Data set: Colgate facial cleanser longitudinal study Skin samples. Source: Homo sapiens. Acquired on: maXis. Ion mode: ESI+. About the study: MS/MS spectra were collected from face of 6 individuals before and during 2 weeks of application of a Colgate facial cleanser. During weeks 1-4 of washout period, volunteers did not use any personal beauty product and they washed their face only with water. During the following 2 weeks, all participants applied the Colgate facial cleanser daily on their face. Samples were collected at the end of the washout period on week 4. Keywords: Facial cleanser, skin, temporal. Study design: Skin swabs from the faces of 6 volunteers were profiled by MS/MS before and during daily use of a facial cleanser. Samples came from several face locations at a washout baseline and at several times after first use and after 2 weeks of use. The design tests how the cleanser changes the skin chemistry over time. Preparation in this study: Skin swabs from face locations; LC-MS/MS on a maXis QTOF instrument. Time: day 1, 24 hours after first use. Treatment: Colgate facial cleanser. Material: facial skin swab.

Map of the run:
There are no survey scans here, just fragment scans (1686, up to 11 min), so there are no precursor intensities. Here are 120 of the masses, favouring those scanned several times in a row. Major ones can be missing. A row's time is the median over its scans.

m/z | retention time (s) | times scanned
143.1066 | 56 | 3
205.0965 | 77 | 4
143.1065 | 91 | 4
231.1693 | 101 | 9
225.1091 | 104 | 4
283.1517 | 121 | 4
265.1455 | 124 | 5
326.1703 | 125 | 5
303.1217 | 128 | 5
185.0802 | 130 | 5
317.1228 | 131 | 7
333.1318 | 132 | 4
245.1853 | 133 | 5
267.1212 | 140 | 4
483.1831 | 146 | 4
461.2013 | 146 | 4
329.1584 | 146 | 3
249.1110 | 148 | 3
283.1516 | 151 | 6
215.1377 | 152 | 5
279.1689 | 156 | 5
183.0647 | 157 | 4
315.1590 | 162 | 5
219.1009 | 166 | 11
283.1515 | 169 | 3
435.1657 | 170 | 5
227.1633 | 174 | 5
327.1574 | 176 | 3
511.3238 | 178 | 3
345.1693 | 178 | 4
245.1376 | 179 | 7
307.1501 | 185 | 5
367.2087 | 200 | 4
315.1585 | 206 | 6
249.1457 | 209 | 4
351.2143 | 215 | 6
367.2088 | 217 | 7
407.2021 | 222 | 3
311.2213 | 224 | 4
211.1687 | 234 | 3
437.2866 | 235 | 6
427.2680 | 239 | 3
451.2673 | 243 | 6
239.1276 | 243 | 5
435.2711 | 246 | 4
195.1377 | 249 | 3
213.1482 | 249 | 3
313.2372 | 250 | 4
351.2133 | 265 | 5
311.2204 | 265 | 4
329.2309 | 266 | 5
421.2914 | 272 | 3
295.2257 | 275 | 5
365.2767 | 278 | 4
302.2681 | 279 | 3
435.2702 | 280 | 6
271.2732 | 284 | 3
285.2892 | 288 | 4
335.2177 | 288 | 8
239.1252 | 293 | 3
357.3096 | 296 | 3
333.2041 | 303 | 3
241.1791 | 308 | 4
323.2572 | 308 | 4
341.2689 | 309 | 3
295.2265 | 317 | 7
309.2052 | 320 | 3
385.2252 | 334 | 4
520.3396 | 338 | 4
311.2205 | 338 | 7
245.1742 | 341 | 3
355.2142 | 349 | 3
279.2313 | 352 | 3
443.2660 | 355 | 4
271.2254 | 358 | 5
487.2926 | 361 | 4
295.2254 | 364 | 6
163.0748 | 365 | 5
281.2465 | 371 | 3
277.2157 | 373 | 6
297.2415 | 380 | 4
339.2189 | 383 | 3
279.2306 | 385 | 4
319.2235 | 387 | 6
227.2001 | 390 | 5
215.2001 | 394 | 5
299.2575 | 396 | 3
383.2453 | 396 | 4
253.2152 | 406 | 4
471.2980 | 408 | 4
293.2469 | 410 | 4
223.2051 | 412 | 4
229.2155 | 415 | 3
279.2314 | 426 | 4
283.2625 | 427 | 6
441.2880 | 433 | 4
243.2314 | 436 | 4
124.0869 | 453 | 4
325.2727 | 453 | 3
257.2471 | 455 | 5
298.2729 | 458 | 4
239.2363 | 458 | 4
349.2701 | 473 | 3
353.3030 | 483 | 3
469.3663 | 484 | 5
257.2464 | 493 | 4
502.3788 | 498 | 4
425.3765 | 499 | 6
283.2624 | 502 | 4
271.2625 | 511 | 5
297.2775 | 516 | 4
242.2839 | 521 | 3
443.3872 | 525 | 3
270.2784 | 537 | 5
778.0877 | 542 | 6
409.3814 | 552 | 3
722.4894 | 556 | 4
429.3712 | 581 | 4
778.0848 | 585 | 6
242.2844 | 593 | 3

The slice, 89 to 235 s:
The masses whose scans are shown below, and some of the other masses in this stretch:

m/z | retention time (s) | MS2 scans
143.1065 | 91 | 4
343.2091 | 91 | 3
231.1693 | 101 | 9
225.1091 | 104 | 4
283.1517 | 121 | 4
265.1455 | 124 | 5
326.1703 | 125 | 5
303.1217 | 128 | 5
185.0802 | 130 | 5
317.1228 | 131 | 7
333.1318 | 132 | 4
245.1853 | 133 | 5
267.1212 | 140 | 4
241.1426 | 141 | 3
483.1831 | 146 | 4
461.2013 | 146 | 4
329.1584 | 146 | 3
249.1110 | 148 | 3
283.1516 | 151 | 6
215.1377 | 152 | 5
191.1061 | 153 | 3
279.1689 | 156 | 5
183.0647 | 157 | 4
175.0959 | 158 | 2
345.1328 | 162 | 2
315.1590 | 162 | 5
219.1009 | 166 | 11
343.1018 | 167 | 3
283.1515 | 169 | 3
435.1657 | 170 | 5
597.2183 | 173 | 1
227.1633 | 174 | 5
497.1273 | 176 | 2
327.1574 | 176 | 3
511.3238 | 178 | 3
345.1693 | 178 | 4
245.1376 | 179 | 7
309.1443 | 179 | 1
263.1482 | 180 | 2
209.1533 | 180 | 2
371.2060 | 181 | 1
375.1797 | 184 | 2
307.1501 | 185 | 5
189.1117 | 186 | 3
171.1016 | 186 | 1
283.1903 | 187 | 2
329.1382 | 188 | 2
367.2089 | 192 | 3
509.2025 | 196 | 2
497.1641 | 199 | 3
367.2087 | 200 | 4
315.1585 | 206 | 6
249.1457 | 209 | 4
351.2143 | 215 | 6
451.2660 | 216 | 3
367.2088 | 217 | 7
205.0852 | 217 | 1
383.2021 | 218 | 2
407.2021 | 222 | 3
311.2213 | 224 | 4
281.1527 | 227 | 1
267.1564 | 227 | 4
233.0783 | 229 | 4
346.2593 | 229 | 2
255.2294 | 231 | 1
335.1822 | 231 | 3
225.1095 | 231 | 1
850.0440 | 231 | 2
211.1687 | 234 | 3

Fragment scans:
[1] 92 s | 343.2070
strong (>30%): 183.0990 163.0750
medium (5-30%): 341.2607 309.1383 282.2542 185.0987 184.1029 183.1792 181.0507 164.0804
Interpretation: The ion is C16H32NaO6+.
Peak assignments: 163.0750 = C10H11O2+; 183.0990 = C8H16NaO3+ loss of C8H16O3

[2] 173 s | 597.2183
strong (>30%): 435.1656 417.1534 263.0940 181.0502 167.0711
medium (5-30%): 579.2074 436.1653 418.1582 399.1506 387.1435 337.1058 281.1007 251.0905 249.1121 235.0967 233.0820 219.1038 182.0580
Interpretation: Likely formula C28H36O14 ([M+H]+, ion C28H37O14+). Likely class: Lignan glycosides.
Peak assignments: 167.0711 = C9H11O3+; 181.0502 = C9H9O4+; 233.0820 = C13H13O4+; 235.0967 = C13H15O4+; 249.1121 = C14H17O4+; 251.0905 = C13H15O5+; 281.1007 = C14H17O6+; 387.1435 = C21H23O7+; 399.1506 = C15H27O12+ loss of C13H10O2; 417.1534 = C22H25O8+ loss of C6H12O6; 435.1656 = C22H27O9+ loss of C6H10O5; 579.2074 = C28H35O13+ loss of H2O

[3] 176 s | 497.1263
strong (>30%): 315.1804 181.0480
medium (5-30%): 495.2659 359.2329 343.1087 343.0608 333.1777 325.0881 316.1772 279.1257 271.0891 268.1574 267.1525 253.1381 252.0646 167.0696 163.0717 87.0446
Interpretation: Tentative composition C22H25O13+. This scan alone may not settle the call. Much of the strong signal is not assigned to this ion.

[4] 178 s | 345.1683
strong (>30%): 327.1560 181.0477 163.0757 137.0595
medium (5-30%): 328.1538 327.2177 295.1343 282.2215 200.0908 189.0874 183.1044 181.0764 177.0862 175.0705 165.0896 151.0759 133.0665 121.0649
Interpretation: Likely formula C20H24O5 ([M+H]+, ion C20H25O5+).
Peak assignments: 121.0649 = C8H9O+; 137.0595 = C8H9O2+; 151.0759 = C9H11O2+ loss of C11H14O3; 163.0757 = C10H11O2+ loss of C10H14O3; 165.0896 = C10H13O2+ loss of C10H12O3; 181.0477 = C9H9O4+ loss of C11H16O; 295.1343 = C19H19O3+; 327.1560 = C20H23O4+ loss of H2O
Chance of each structure: 0.08 Secoisolariciresinol, COc1cc(CC(CO)C(CO)Cc2ccc(O)c(OC)c2)ccc1O as [M+H-H2O]+; 0.06 3,4-Divanillyltetrahydrofuran, COc1cc(CC2COCC2Cc2ccc(O)c(OC)c2)ccc1O as [M+H]+; 0.86 something else

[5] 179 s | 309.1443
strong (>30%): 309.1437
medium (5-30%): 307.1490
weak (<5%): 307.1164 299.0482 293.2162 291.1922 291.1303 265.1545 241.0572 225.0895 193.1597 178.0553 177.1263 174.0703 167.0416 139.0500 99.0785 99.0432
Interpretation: Tentative composition C15H21N2O5+. This scan alone may not settle the call.

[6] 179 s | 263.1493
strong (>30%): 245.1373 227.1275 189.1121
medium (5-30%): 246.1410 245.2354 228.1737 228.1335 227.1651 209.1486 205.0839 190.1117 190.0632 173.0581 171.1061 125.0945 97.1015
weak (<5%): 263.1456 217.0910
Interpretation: Likely formula C12H22O6 ([M+H]+, ion C12H23O6+). This scan alone may not settle the call.
Peak assignments: 97.1015 = C7H13+ loss of C5H10O6; 189.1121 = C9H17O4+ loss of C3H6O2; 227.1275 = C12H19O4+ loss of 2 H2O; 245.1373 = C12H21O5+ loss of H2O; 263.1456 = C12H23O6+ precursor

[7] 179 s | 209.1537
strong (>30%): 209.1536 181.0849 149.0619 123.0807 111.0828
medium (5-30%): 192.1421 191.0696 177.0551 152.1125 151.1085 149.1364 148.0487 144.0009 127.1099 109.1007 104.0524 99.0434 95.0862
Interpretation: Tentative composition C13H21O2+.

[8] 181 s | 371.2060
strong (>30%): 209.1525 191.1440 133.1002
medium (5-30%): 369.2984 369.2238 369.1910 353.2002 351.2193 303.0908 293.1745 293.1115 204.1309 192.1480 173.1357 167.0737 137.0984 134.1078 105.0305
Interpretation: The ion is C19H31O7+.
Peak assignments: 133.1002 = C10H13+; 191.1440 = C13H19O+ loss of C6H12O6; 209.1525 = C13H21O2+ loss of C6H10O5; 293.1745 = C17H25O4+ loss of C2H6O3

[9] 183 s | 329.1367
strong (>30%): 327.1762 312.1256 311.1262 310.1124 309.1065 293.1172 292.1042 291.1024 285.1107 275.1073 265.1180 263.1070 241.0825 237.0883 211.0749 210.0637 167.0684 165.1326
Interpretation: Likely formula C19H20O5 ([M+H]+, ion C19H21O5+). Much of the strong signal is not assigned to this ion.

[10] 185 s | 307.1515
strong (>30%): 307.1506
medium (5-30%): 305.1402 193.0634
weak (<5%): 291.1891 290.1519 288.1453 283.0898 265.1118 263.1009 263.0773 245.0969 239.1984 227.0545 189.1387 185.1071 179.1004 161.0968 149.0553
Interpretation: Tentative composition C15H24NaO5+. This scan alone may not settle the call.

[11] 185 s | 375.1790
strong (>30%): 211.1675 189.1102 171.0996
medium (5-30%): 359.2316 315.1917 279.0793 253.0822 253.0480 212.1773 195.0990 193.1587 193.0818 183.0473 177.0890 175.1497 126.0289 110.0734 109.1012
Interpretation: Tentative composition C21H27O6+. This scan alone may not settle the call. Much of the strong signal is not assigned to this ion.

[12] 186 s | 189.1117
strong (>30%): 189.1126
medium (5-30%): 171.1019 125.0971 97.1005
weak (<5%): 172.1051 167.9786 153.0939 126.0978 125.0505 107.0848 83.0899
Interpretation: Level 2: Azelaic acid | C9H16O4 | [M+H]+ | O=C(O)CCCCCCCC(=O)O In shorthand, FA 9:1;O2. Compound class: Fatty Acyls.
Peak assignments: 97.1005 = C7H13+ loss of C2H4O4; 107.0848 = C8H11+; 125.0971 = C8H13O+ loss of CH2O2 + H2O; 171.1019 = C9H15O3+ loss of H2O; 189.1126 = C9H17O4+ precursor

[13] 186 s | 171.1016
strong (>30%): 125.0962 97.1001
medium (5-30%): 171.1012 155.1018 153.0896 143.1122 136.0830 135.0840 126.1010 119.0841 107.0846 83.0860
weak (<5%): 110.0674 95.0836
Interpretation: Comes out with scan 12, and together they fit one molecule, C9H16O4, as [M+H]+ there and [M+H-H2O]+ here. That would make the ion C9H15O3+.
Peak assignments: 83.0860 = C6H11+ loss of C3H4O3; 97.1001 = C7H13+ loss of C2H2O3; 107.0846 = C8H11+ loss of CH2O2 + H2O; 125.0962 = C8H13O+ loss of CH2O2; 153.0896 = C9H13O2+ loss of H2O; 171.1012 = C9H15O3+ precursor

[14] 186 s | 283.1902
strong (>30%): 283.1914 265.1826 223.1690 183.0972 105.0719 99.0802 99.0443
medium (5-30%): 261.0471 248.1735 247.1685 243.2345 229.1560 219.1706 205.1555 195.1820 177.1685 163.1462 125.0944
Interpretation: Tentative composition C16H27O4+. Much of the strong signal is not assigned to this ion.

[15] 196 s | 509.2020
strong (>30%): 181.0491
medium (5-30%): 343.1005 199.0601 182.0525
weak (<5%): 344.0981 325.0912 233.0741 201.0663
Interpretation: Likely formula C25H32O11 ([M+H]+, ion C25H33O11+). Likely class: Tannins.
Peak assignments: 181.0491 = C9H9O4+; 199.0601 = C9H11O5+; 343.1005 = C15H19O9+ loss of C10H14O2

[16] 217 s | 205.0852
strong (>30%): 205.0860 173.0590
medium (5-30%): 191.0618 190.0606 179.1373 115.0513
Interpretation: The ion is C12H13O3+. May be an in-source fragment.
Peak assignments: 173.0590 = C11H9O2+ loss of CH4O; 205.0860 = C12H13O3+ precursor

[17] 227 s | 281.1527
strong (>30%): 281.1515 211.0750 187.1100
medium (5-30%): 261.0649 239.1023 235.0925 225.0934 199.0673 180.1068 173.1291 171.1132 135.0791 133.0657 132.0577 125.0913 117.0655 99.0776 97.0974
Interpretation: Tentative composition C19H21O2+. Much of the strong signal is not assigned to this ion.

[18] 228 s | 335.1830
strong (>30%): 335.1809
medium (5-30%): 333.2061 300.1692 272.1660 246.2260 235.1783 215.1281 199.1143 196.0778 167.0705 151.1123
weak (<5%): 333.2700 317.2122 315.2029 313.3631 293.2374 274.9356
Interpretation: Tentative composition C17H28NaO5+. This scan alone may not settle the call.

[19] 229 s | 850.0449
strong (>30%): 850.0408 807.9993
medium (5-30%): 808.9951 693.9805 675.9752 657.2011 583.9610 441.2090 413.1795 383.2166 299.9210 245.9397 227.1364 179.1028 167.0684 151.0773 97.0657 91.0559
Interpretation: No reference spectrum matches. No confident formula. Mass differences fit C3H6 to 807.9993. Fragments with one fitting formula: 97.0657 C6H9O+.

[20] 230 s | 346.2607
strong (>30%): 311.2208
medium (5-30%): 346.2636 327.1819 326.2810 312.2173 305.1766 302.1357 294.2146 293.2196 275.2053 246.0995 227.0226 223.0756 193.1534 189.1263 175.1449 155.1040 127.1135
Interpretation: Tentative composition C18H36NO5+. This scan alone may not settle the call.
Peak assignments: 189.1263 = C13H17O+; 311.2208 = C18H31O4+ loss of H2O + NH3; 312.2173 = C17H30NO4+

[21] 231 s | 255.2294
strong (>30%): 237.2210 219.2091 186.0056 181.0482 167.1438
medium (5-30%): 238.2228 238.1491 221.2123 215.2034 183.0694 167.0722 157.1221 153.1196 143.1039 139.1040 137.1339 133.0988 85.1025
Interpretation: The ion is C16H31O2+. This scan alone may not settle the call.

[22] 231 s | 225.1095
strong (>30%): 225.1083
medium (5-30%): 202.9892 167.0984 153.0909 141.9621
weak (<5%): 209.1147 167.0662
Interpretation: Tentative composition C10H18NaO4+. This scan alone may not settle the call.

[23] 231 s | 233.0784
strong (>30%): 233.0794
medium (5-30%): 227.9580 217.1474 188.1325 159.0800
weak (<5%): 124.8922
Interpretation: The ion is C11H14NaO4+. This scan alone may not settle the call.

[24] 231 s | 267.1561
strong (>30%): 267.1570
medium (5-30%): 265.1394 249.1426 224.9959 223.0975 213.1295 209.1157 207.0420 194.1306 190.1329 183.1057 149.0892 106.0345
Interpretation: The ion is C15H23O4+. This scan alone may not settle the call.

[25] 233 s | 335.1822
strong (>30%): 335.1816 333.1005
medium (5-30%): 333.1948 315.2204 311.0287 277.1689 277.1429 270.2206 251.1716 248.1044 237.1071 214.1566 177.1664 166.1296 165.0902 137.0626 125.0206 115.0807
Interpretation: Tentative composition C17H28NaO5+. This scan alone may not settle the call.

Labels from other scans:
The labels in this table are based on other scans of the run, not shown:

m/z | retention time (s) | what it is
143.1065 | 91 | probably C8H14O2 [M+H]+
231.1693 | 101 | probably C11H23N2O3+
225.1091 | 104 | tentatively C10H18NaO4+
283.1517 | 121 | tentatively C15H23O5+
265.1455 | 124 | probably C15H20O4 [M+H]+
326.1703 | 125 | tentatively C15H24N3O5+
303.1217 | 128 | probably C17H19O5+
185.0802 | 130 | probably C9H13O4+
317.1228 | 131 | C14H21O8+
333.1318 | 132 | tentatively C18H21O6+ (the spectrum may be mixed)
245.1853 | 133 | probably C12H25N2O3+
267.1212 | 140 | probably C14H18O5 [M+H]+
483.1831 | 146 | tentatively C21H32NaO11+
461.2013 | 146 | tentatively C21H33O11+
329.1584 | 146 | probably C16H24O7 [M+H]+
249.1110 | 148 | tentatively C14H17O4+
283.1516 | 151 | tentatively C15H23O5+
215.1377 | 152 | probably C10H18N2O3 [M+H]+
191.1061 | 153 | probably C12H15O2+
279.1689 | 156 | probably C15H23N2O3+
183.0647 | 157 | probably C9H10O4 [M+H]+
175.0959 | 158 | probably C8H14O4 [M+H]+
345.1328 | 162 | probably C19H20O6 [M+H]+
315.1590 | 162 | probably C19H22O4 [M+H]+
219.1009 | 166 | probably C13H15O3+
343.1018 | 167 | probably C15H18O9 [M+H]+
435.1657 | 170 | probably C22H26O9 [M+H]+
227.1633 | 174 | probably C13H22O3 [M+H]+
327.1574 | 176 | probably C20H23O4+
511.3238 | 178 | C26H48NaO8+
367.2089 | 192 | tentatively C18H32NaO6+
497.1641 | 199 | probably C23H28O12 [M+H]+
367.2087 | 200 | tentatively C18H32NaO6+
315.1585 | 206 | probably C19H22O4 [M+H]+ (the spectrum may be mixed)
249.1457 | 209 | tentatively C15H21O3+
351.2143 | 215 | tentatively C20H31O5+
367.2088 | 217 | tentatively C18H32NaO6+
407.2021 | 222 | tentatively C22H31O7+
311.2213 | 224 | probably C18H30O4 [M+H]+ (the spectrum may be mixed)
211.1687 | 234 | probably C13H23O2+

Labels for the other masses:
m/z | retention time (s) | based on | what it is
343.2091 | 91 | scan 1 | C16H32NaO6+
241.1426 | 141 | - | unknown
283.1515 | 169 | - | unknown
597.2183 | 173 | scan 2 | probably C28H36O14 [M+H]+
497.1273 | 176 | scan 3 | tentatively C22H25O13+ (the spectrum may be mixed)
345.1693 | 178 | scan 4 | probably C20H24O5 [M+H]+
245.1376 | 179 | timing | probably [M+H-H2O]+ of the molecule that gives 263.1482 (C12H22O6)
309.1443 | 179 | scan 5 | tentatively C15H21N2O5+
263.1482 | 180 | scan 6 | probably C12H22O6 [M+H]+
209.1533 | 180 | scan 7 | tentatively C13H21O2+
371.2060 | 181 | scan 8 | C19H31O7+
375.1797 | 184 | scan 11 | tentatively C21H27O6+ (the spectrum may be mixed)
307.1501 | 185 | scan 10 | tentatively C15H24NaO5+
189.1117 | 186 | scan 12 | putatively Azelaic acid, C9H16O4 [M+H]+
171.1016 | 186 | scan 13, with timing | probably [M+H-H2O]+ of the molecule that gives 189.1117 (putatively Azelaic acid)
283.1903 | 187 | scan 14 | tentatively C16H27O4+ (the spectrum may be mixed)
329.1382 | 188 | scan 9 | probably C19H20O5 [M+H]+ (the spectrum may be mixed)
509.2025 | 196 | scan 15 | probably C25H32O11 [M+H]+
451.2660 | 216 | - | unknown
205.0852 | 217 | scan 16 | C12H13O3+
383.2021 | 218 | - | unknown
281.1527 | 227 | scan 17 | tentatively C19H21O2+ (the spectrum may be mixed)
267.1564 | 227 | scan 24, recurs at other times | probably C15H23O4+ (perhaps background, or a peak's tail)
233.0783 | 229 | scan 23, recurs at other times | probably C11H14NaO4+ (perhaps background, or a peak's tail)
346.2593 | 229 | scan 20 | tentatively C18H36NO5+
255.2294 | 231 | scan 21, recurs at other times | probably C16H31O2+ (perhaps background, or a peak's tail)
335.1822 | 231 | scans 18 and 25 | tentatively C17H28NaO5+
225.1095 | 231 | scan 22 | tentatively C10H18NaO4+
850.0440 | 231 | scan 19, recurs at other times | unknown (perhaps background, or a peak's tail)

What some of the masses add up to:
- At 180 s, 2 masses probably come from one molecule, C12H22O6: 263.1482 [M+H]+ and 245.1376 [M+H-H2O]+.
- At 186 s, 2 masses probably come from one molecule, putatively Azelaic acid (C9H16O4): 189.1117 [M+H]+ and 171.1016 [M+H-H2O]+.